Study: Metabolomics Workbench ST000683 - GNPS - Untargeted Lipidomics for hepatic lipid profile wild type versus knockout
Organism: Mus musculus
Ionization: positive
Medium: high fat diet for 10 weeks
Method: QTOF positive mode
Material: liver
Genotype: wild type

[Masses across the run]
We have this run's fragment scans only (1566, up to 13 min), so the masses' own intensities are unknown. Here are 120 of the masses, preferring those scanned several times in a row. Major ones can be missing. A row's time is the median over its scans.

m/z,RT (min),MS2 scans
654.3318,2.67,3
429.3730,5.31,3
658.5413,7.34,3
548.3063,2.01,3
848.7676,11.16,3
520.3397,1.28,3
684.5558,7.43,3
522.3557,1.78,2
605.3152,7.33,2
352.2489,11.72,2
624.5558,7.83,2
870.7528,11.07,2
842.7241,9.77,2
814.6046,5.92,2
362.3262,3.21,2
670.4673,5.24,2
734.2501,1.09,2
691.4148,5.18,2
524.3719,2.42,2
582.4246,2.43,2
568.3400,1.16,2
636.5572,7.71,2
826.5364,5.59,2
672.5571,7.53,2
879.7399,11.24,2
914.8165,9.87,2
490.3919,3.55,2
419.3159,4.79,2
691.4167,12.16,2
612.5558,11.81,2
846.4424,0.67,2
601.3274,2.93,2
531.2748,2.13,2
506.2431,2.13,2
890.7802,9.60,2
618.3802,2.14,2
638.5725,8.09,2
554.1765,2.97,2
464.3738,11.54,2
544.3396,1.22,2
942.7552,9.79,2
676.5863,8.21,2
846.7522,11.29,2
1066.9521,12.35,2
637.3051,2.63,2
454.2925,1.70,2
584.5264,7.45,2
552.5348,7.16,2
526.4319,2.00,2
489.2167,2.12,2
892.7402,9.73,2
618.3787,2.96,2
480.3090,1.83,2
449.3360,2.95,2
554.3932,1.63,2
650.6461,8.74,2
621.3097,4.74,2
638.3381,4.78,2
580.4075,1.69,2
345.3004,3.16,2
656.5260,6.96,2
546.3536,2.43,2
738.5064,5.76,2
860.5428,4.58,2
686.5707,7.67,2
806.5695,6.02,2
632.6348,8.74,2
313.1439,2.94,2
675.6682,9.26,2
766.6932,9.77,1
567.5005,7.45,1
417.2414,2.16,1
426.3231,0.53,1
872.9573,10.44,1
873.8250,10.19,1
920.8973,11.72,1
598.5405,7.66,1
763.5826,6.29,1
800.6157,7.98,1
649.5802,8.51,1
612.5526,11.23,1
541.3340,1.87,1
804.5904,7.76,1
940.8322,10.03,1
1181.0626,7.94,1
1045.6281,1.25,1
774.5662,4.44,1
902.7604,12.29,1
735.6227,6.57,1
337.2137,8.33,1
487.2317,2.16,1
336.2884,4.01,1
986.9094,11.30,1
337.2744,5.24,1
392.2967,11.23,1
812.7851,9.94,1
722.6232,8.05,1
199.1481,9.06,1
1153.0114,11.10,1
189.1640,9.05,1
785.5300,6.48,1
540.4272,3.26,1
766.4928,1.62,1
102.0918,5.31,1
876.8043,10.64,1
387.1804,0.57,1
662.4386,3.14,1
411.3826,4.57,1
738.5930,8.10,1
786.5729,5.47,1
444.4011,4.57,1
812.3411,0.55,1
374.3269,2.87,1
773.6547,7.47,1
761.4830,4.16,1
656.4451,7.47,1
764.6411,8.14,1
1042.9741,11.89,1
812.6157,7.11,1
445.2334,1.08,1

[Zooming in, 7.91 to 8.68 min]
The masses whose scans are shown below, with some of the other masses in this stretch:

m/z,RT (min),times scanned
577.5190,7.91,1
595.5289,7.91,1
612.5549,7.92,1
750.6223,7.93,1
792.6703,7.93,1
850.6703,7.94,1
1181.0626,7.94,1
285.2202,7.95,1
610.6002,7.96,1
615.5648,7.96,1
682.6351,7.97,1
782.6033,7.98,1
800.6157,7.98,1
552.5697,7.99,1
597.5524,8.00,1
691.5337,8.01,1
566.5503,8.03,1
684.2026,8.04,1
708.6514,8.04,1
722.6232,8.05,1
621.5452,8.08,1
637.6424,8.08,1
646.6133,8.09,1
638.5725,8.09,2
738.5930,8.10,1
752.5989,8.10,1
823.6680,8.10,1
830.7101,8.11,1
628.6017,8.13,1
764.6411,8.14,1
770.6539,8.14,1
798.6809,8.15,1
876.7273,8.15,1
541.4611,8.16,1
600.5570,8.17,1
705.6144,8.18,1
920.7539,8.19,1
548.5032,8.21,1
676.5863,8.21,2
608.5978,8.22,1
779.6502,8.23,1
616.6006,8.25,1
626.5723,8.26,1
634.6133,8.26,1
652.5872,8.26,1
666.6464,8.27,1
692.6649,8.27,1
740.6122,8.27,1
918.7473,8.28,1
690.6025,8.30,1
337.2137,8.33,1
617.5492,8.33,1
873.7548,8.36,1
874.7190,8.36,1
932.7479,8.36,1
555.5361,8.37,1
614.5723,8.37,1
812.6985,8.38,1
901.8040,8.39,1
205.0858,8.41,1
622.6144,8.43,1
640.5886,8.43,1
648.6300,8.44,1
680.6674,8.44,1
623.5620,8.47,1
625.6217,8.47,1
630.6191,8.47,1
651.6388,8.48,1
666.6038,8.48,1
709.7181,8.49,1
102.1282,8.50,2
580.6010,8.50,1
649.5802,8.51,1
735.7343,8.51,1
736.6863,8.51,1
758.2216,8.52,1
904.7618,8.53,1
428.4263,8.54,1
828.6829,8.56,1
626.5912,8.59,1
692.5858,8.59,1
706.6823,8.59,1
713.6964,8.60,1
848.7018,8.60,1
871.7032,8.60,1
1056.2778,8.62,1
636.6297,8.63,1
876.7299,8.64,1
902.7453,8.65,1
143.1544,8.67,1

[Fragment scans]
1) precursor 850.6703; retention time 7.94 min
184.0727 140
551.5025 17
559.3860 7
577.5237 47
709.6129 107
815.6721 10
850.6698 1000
Level 3: PC O-42:5 | C50H92NO7P | [M+H]+.
Fragment ions:
184.0727: C5H15NO4P+
551.5025: C35H67O4+
577.5237: C40H67NO+•
850.6698: C50H93NO7P+ precursor

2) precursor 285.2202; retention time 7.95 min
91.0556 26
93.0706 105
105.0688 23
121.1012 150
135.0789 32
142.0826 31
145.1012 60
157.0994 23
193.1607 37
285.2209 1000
The ion is C20H29O+.
Possible structures for C20H28O [M+H]+ (probability):
Lynestrenol, C#CC1(O)CCC2C3CCC4=CCCCC4C3CCC21C (0.28)
3,4-didehydro retinol, CC(C=CC1=C(C)C=CCC1(C)C)=CC=CC(C)=CCO (0.05)
CC1=CC2=CCC3C4CCC(=O)C4(C)CCC3C2(C)CC1 (0.04)
not listed (0.63)
Fragment ions:
93.0706: C7H9+
105.0688: C8H9+
121.1012: C9H13+
145.1012: C11H13+
285.2209: C20H29O+ precursor

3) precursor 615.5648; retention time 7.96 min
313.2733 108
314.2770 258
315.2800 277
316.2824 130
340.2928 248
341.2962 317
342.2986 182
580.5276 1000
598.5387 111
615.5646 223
Mass differences fit NH3 to 598.5387, H2O + NH3 to 580.5276.

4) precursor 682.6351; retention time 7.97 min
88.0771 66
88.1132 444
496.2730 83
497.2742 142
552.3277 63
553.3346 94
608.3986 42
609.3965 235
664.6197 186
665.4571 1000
The ion is C42H84NO5+.

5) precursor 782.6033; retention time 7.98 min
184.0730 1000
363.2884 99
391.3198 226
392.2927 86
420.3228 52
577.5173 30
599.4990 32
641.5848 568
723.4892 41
Formula only (level 4): ion C45H85NO7P+; adduct uncertain.
Fragment ions:
184.0730: C5H15NO4P+
363.2884: C23H39O3+
391.3198: C25H43O3+
641.5848: C43H77O3+

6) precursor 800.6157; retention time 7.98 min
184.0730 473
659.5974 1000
The ion is C45H87NO8P+.
Fragment ions:
184.0730: C5H15NO4P+
659.5974: C43H79O4+

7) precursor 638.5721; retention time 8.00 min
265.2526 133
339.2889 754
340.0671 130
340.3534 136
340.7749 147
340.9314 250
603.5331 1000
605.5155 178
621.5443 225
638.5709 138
The fragments point to diacylglycerol: DG 18:1_18:1, C39H72O5, [M+NH4]+.
Fragment ions:
265.2526: C18H33O+
339.2889: C21H39O3+
603.5331: C39H71O4+
621.5443: C39H73O5+
638.5709: C39H76NO5+ precursor

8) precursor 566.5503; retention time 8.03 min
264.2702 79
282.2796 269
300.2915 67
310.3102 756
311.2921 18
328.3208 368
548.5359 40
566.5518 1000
Likely formula C36H71NO3 ([M+H]+, ion C36H72NO3+). Likely class: Fatty Acyls.
Possible structures for C36H71NO3 [M+H]+ (probability):
N-hexadecanoyl-N-(2-hydroxyethyl)octadecanamide, CCCCCCCCCCCCCCCCCC(=O)N(CCO)C(=O)CCCCCCCCCCCCCCC (0.06)
CCCCCCCCCCCCCCCCCC(=O)NCCOC(=O)CCCCCCCCCCCCCCC (in silico) (0.03)
CCCCCCCCCCCCCCCCCC(=O)OCCNC(=O)CCCCCCCCCCCCCCC (in silico) (0.03)
not listed (0.88)
Fragment ions:
264.2702: C18H34N+
282.2796: C18H36NO+
300.2915: C18H38NO2+
310.3102: C20H40NO+
328.3208: C20H42NO2+
548.5359: C36H70NO2+
566.5518: C36H72NO3+ precursor

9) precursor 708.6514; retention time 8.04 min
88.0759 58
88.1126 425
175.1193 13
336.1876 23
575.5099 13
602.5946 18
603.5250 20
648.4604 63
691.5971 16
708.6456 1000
Tentative formulas, best first: C44H86NO5+, score 0.44. Fragments with one fitting formula: 88.1126 C5H14N+, 88.0759 C4H10NO+.

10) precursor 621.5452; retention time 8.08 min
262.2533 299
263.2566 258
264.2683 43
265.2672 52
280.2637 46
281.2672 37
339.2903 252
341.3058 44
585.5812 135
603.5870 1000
Comes out with scan 7, and together they fit one molecule, C39H72O5, as [M+NH4]+ there and [M+H]+ here. So this ion is probably C39H73O5+.

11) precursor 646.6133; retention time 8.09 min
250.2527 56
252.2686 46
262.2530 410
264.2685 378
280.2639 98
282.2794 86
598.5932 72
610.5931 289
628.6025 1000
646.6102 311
Lipid: Cer 42:3;O2 (C42H79NO3, [M+H]+).
Fragment ions:
250.2527: C17H32N+
252.2686: C17H34N+
262.2530: C18H32N+
264.2685: C18H34N+
280.2639: C18H34NO+
282.2794: C18H36NO+
598.5932: C41H76NO+
610.5931: C42H76NO+
628.6025: C42H78NO2+
646.6102: C42H80NO3+ precursor

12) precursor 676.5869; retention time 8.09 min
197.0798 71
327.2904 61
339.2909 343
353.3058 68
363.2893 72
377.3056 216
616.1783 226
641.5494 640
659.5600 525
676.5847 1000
Fragments are those of a diacylglycerol. Mass fits DG 18:1_21:3, C42H74O5, as [M+NH4]+. Double-bond positions are not determined.
Fragment ions:
197.0798: C10H13O4+
327.2904: C20H39O3+
339.2909: C21H39O3+
353.3058: C22H41O3+
363.2893: C23H39O3+
377.3056: C24H41O3+
641.5494: C42H73O4+
659.5600: C42H75O5+
676.5847: C42H78NO5+ precursor

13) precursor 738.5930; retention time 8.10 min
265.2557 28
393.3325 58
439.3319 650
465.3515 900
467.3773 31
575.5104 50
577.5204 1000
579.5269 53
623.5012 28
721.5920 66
Ion formula probably C43H80NO8+. A better scan would help confirm this.
Fragment ions:
439.3319: C25H45NO5+•
577.5204: C37H69O4+

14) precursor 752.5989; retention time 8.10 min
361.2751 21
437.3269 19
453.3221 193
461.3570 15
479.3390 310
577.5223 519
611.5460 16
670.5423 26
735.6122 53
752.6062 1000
Ion formula probably C44H82NO8+.
Fragment ions:
361.2751: C23H37O3+
453.3221: C26H45O6+
479.3390: C28H47O6+
577.5223: C37H69O4+
670.5423: C42H72NO5+
752.6062: C44H82NO8+ precursor

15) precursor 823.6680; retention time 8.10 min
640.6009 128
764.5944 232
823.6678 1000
[M+Na]+ of SM 41:1;O2, C46H93N2O6P.
Fragment ions:
764.5944: C43H84NNaO6P+
823.6678: C46H93N2NaO6P+ precursor

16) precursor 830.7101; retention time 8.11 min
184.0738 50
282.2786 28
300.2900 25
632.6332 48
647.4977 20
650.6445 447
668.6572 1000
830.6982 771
Likely formula C48H95NO9 ([M+H]+, ion C48H96NO9+).
Fragment ions:
632.6332: C42H82NO2+
650.6445: C42H84NO3+
668.6572: C42H86NO4+
830.6982: C48H96NO9+ precursor

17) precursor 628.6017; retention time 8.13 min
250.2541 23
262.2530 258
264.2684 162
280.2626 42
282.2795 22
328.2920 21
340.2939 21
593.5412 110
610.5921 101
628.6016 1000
Elutes with scan 11, and the two masses fit one molecule, C42H79NO3, as [M+H]+ there and [M+H-H2O]+ here. That would make the ion C42H78NO2+.
Fragment ions:
250.2541: C17H32N+
262.2530: C18H32N+
264.2684: C18H34N+
280.2626: C18H34NO+
282.2795: C18H36NO+
610.5921: C42H76NO+
628.6016: C42H78NO2+ precursor

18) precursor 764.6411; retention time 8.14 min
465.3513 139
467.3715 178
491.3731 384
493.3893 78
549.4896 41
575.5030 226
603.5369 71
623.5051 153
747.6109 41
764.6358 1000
Best formula C46H82O7 as [M+NH4]+; not identified further.
Fragment ions:
467.3715: C28H51O5+
491.3731: C30H51O5+
493.3893: C30H53O5+
549.4896: C35H65O4+
575.5030: C37H67O4+
603.5369: C39H71O4+
747.6109: C46H83O7+
764.6358: C46H86NO7+ precursor

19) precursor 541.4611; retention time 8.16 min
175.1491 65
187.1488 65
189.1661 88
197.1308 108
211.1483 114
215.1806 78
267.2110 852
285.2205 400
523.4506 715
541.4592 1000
Ion formula probably C36H61O3+.
Fragment ions:
175.1491: C13H19+
187.1488: C14H19+
211.1483: C16H19+
215.1806: C16H23+
267.2110: C20H27+
285.2205: C20H29O+
523.4506: C36H59O2+
541.4592: C36H61O3+ precursor

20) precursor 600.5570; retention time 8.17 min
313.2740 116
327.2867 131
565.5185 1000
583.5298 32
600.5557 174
Ion formula probably C36H74NO5+.
Fragment ions:
313.2740: C19H37O3+
327.2867: C20H39O3+
565.5185: C36H69O4+
600.5557: C36H74NO5+ precursor

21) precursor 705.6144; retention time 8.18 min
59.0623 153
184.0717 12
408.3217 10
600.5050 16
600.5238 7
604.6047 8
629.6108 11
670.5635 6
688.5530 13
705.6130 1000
The ion is C43H81N2O5+. This ion alone may not settle the call.

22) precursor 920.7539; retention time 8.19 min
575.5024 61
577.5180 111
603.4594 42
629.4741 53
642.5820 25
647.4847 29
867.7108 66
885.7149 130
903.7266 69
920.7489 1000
Ion formula probably C55H102NO9+.
Fragment ions:
575.5024: C37H67O4+
577.5180: C37H69O4+
603.4594: C37H63O6+
642.5820: C42H76NO3+
647.4847: C39H67O7+
867.7108: C55H95O7+
885.7149: C55H97O8+
903.7266: C55H99O9+
920.7489: C55H102NO9+ precursor

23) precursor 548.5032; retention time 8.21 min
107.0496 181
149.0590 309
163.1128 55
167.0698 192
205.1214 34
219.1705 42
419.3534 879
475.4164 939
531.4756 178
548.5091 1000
Mass differences fit NH3 to 531.4756. Fragments with one fitting formula: 163.1128 C11H15O+, 107.0496 C7H7O+.

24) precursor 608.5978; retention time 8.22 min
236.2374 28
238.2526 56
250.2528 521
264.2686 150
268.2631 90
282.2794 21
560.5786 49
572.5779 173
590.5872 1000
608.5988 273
Likely formula C39H77NO3 ([M+H]+, ion C39H78NO3+). Likely class: Sphingolipids.
Fragment ions:
238.2526: C16H32N+
250.2528: C17H32N+
264.2686: C18H34N+
268.2631: C17H34NO+
560.5786: C38H74NO+
572.5779: C39H74NO+
590.5872: C39H76NO2+
608.5988: C39H78NO3+ precursor

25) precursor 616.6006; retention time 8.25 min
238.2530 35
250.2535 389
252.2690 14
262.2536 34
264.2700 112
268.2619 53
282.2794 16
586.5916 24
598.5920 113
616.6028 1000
The ion is C41H78NO2+. Likely class: Sphingolipids.
Fragment ions:
238.2530: C16H32N+
250.2535: C17H32N+
262.2536: C18H32N+
264.2700: C18H34N+
268.2619: C17H34NO+
282.2794: C18H36NO+
586.5916: C40H76NO+
598.5920: C41H76NO+
616.6028: C41H78NO2+ precursor

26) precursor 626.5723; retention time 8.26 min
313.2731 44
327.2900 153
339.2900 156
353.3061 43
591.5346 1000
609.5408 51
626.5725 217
Likely formula C38H72O5 ([M+NH4]+, ion C38H76NO5+). Likely class: Glycerolipids.
Fragment ions:
313.2731: C19H37O3+
327.2900: C20H39O3+
339.2900: C21H39O3+
353.3061: C22H41O3+
591.5346: C38H71O4+
609.5408: C38H73O5+
626.5725: C38H76NO5+ precursor

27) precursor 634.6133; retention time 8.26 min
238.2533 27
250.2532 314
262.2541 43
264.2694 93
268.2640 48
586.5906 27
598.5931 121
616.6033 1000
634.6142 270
Likely formula C41H79NO3 ([M+H]+, ion C41H80NO3+).
Fragment ions:
250.2532: C17H32N+
262.2541: C18H32N+
264.2694: C18H34N+
268.2640: C17H34NO+
598.5931: C41H76NO+
616.6033: C41H78NO2+
634.6142: C41H80NO3+ precursor

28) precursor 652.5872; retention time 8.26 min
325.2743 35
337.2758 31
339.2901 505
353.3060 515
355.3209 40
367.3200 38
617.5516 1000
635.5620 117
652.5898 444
diacylglycerol; DG 18:1_19:1; C40H74O5; [M+NH4]+.
Fragment ions:
339.2901: C21H39O3+
353.3060: C22H41O3+
617.5516: C40H73O4+
635.5620: C40H75O5+
652.5898: C40H78NO5+ precursor

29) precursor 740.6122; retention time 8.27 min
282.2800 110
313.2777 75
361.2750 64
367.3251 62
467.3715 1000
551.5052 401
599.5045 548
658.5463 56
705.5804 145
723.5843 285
Tentative formulas, best first: C42H82N3O7+, score 0.28. Mass differences fit NH3 to 723.5843.

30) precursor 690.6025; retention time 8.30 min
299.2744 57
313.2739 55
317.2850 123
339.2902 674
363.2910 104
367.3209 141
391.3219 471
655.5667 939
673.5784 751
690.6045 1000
Lipid: DG 18:1_22:3 (C43H76O5, [M+NH4]+). Double-bond positions are not determined.
Fragment ions:
299.2744: C22H35+
313.2739: C19H37O3+
317.2850: C22H37O+
339.2902: C21H39O3+
363.2910: C23H39O3+
367.3209: C23H43O3+
391.3219: C25H43O3+
655.5667: C43H75O4+
673.5784: C43H77O5+
690.6045: C43H80NO5+ precursor

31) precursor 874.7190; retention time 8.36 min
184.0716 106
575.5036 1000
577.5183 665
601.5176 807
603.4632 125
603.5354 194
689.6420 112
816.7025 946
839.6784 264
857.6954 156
Probably PC 42:0, C50H100NO8P, as [M+H]+. A better scan would help confirm this.
Fragment ions:
577.5183: C37H69O4+
689.6420: C45H85O4+
857.6954: C50H98O8P+

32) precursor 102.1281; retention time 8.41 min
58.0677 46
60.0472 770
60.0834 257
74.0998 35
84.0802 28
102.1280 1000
Ion formula probably C6H16N+. Some main peaks are unassigned, so the spectrum may be mixed.

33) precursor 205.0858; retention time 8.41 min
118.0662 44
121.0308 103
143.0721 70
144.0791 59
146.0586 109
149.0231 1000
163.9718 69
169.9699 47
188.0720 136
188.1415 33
Tentatively Monobutyl phthalate, CCCCOC(=O)c1ccccc1C(=O)O or a related isomer (C12H14O4, [M+H-H2O]+).
Possible structures for C12H14O4 [M+H-H2O]+ (probability):
Monobutyl phthalate, CCCCOC(=O)c1ccccc1C(=O)O (0.35)
not listed (0.65)
Fragment ions:
149.0231: C8H5O3+

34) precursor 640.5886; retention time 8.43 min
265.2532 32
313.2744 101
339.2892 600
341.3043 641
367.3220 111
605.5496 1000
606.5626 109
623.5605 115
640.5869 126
Lipid: DG 18:0_18:1 (C39H74O5, [M+NH4]+). Double-bond positions are not determined.
Fragment ions:
313.2744: C19H37O3+
339.2892: C21H39O3+
341.3043: C21H41O3+
367.3220: C23H43O3+
605.5496: C39H73O4+
623.5605: C39H75O5+
640.5869: C39H78NO5+ precursor

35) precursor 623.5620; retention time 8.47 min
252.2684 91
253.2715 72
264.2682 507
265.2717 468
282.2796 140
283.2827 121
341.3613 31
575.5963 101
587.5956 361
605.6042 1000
Elutes with scan 34, and the two masses fit one molecule, C39H74O5, as [M+NH4]+ there and [M+H]+ here. So this ion is probably C39H75O5+.

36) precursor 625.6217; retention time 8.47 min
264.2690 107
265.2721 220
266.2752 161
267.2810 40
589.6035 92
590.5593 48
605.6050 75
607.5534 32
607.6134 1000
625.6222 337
Tentatively the lipid Cer 39:1;O2 (C39H77NO3, [M+NH4]+).
Fragment ions:
264.2690: C18H34N+
589.6035: C39H77N2O+
607.6134: C39H79N2O2+
625.6222: C39H81N2O3+ precursor

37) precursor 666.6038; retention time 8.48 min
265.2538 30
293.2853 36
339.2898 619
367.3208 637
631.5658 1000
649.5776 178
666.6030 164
[M+NH4]+ of DG 18:1_20:1, C41H76O5 (rule-based lipid annotation). Chain lengths come from the fragments; sn-positions and double-bond positions are open.
Fragment ions:
339.2898: C21H39O3+
367.3208: C23H43O3+
631.5658: C41H75O4+
649.5776: C41H77O5+
666.6030: C41H80NO5+ precursor

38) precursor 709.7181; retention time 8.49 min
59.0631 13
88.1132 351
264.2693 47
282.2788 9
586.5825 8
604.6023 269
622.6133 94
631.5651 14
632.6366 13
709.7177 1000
Tentative formulas, best first: C45H93N2O3+, score 0.18. Fragments with one fitting formula: 88.1132 C5H14N+.

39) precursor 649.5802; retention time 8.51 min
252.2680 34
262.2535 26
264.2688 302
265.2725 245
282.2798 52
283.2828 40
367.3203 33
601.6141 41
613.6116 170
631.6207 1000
Comes out with scan 37, and the two masses fit one molecule, C41H76O5, as [M+NH4]+ there and [M+H]+ here. So this ion is probably C41H77O5+.

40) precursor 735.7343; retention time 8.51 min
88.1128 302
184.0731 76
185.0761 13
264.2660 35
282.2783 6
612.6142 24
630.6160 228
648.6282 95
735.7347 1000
Tentative formulas, best first: C47H95N2O3+, score 0.16. Fragments with one fitting formula: 88.1128 C5H14N+.

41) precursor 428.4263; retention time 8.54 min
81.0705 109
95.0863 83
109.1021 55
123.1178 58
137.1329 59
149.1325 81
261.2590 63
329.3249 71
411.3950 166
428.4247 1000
The ion is C30H54N+.
Possible structures for C30H53N [M+H]+ (probability):
CC(C)C1CCC2(C)CCC3(C)C(CCC4C5(C)CCC(N)C(C)(C)C5CCC43C)C12 (0.13)
CC(C)C1CCC2(N)CCC3(C)C(CCC4C5(C)CCC(C)C(C)(C)C5CCC43C)C12 (0.06)
not listed (0.81)
Fragment ions:
81.0705: C6H9+
95.0863: C7H11+
109.1021: C8H13+
123.1178: C9H15+
137.1329: C10H17+
149.1325: C11H17+
261.2590: C19H33+
428.4247: C30H54N+ precursor

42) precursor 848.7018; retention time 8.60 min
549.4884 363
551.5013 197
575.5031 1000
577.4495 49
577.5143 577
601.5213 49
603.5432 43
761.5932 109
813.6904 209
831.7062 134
Probably HexCer 43:1;O2, C49H95NO8, as [M+Na]+. This ion alone may not settle the call.
Fragment ions:
761.5932: C44H82NaO8+

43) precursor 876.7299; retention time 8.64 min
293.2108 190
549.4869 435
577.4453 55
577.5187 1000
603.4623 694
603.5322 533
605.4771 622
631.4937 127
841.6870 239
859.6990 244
Ion formula probably C53H98NO8+.
Fragment ions:
293.2108: C18H29O3+
549.4869: C35H65O4+
577.4453: C35H61O6+
577.5187: C37H69O4+
603.4623: C37H63O6+
603.5322: C39H71O4+
605.4771: C37H65O6+
631.4937: C39H67O6+
841.6870: C53H93O7+
859.6990: C53H95O8+

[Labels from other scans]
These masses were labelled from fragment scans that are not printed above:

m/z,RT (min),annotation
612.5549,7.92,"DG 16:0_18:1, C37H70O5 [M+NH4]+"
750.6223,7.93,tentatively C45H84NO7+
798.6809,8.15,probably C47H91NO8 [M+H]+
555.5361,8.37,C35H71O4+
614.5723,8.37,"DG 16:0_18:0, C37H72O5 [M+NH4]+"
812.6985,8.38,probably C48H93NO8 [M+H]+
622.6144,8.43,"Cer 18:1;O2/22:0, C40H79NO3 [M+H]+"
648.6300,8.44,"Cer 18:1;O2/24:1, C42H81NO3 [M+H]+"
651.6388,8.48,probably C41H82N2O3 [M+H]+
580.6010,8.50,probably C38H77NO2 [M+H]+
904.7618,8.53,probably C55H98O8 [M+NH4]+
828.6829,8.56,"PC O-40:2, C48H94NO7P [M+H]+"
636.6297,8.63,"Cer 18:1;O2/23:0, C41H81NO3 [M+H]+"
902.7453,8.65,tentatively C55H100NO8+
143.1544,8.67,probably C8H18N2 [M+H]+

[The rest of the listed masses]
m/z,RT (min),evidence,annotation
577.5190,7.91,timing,probably [M+H-H2O]+ of the molecule that gives 612.5549 (DG 16:0_18:1)
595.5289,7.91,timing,probably [M+H]+ of the molecule that gives 612.5549 (DG 16:0_18:1)
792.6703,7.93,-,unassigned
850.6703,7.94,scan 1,"PC O-42:5, C50H92NO7P [M+H]+"
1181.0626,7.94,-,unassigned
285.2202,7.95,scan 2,C20H29O+
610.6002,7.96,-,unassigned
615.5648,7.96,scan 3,unassigned
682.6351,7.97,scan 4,probably C42H84NO5+
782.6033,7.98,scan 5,C45H85NO7P+
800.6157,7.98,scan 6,C45H87NO8P+
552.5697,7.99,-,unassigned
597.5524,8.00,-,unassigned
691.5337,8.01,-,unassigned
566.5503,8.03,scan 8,probably C36H71NO3 [M+H]+
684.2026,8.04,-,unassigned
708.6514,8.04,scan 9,unassigned
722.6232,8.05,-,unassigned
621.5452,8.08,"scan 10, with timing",probably [M+H]+ of the molecule that gives 638.5725 (DG 18:1_18:1)
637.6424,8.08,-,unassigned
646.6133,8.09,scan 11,"Cer 42:3;O2, C42H79NO3 [M+H]+"
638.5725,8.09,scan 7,"DG 18:1_18:1, C39H72O5 [M+NH4]+"
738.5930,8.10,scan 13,tentatively C43H80NO8+
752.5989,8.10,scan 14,tentatively C44H82NO8+
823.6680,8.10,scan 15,"SM 41:1;O2, C46H93N2O6P [M+Na]+"
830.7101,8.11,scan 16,probably C48H95NO9 [M+H]+
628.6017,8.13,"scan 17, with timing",probably [M+H-H2O]+ of the molecule that gives 646.6133 (Cer 42:3;O2)
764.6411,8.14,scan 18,probably C46H82O7 [M+NH4]+
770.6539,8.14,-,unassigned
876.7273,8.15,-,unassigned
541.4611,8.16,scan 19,tentatively C36H61O3+
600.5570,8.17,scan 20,tentatively C36H74NO5+
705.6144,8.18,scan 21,probably C43H81N2O5+
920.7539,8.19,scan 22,tentatively C55H102NO9+
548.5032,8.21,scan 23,unassigned
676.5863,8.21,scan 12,"DG 18:1_21:3, C42H74O5 [M+NH4]+"
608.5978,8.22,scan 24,probably C39H77NO3 [M+H]+
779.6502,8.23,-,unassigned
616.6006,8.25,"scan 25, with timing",probably [M+H-H2O]+ of the molecule that gives 634.6133 (C41H79NO3)
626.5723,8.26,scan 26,probably C38H72O5 [M+NH4]+
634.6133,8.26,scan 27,probably C41H79NO3 [M+H]+
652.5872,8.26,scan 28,"DG 18:1_19:1, C40H74O5 [M+NH4]+"
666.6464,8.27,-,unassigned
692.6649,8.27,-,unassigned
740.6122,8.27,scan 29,unassigned
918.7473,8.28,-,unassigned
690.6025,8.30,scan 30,"DG 18:1_22:3, C43H76O5 [M+NH4]+"
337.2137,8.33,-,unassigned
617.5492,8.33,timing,probably [M+H-H2O]+ of the molecule that gives 652.5872 (DG 18:1_19:1)
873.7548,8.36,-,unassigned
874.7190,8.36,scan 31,"likely PC 42:0, C50H100NO8P [M+H]+"
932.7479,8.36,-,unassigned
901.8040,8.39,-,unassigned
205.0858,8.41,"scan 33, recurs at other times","tentatively Monobutyl phthalate or an isomer, C12H14O4 [M+H-H2O]+, usually a lab contaminant (perhaps background, or a peak's tail)"
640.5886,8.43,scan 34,"DG 18:0_18:1, C39H74O5 [M+NH4]+"
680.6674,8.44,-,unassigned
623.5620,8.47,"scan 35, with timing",probably [M+H]+ of the molecule that gives 640.5886 (DG 18:0_18:1)
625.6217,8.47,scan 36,"tentatively Cer 39:1;O2, C39H77NO3 [M+NH4]+"
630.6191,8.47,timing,probably [M+H-H2O]+ of the molecule that gives 648.6300 (Cer 18:1;O2/24:1)
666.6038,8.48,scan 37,"DG 18:1_20:1, C41H76O5 [M+NH4]+"
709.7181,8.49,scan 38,unassigned
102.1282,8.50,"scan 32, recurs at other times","tentatively C6H16N+ (the spectrum may be mixed) (perhaps background, or a peak's tail)"
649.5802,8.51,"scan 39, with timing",probably [M+H]+ of the molecule that gives 666.6038 (DG 18:1_20:1)
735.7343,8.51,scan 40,unassigned
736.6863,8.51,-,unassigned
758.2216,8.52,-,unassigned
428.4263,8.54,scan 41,C30H54N+
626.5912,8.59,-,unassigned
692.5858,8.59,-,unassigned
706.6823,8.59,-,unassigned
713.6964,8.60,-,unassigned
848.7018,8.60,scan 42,"likely HexCer 43:1;O2, C49H95NO8 [M+Na]+"
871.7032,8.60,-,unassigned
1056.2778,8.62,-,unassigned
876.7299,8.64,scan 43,tentatively C53H98NO8+

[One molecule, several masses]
- At 7.92 min, 3 masses probably come from one molecule, DG 16:0_18:1 (C37H70O5): 612.5549 [M+NH4]+, 595.5289 [M+H]+ and 577.5190 [M+H-H2O]+.
- At 8.09 min, 2 masses probably come from one molecule, Cer 42:3;O2 (C42H79NO3): 646.6133 [M+H]+ and 628.6017 [M+H-H2O]+.
- At 8.09 min, 2 masses probably come from one molecule, DG 18:1_18:1 (C39H72O5): 638.5725 [M+NH4]+ and 621.5452 [M+H]+.
- At 8.26 min, 2 masses probably come from one molecule, C41H79NO3: 634.6133 [M+H]+ and 616.6006 [M+H-H2O]+.
- At 8.26 min, 2 masses probably come from one molecule, DG 18:1_19:1 (C40H74O5): 652.5872 [M+NH4]+ and 617.5492 [M+H-H2O]+.
- At 8.43 min, 2 masses probably come from one molecule, DG 18:0_18:1 (C39H74O5): 640.5886 [M+NH4]+ and 623.5620 [M+H]+.
- At 8.44 min, 2 masses probably come from one molecule, Cer 18:1;O2/24:1 (C42H81NO3): 648.6300 [M+H]+ and 630.6191 [M+H-H2O]+.
- At 8.48 min, 2 masses probably come from one molecule, DG 18:1_20:1 (C41H76O5): 666.6038 [M+NH4]+ and 649.5802 [M+H]+.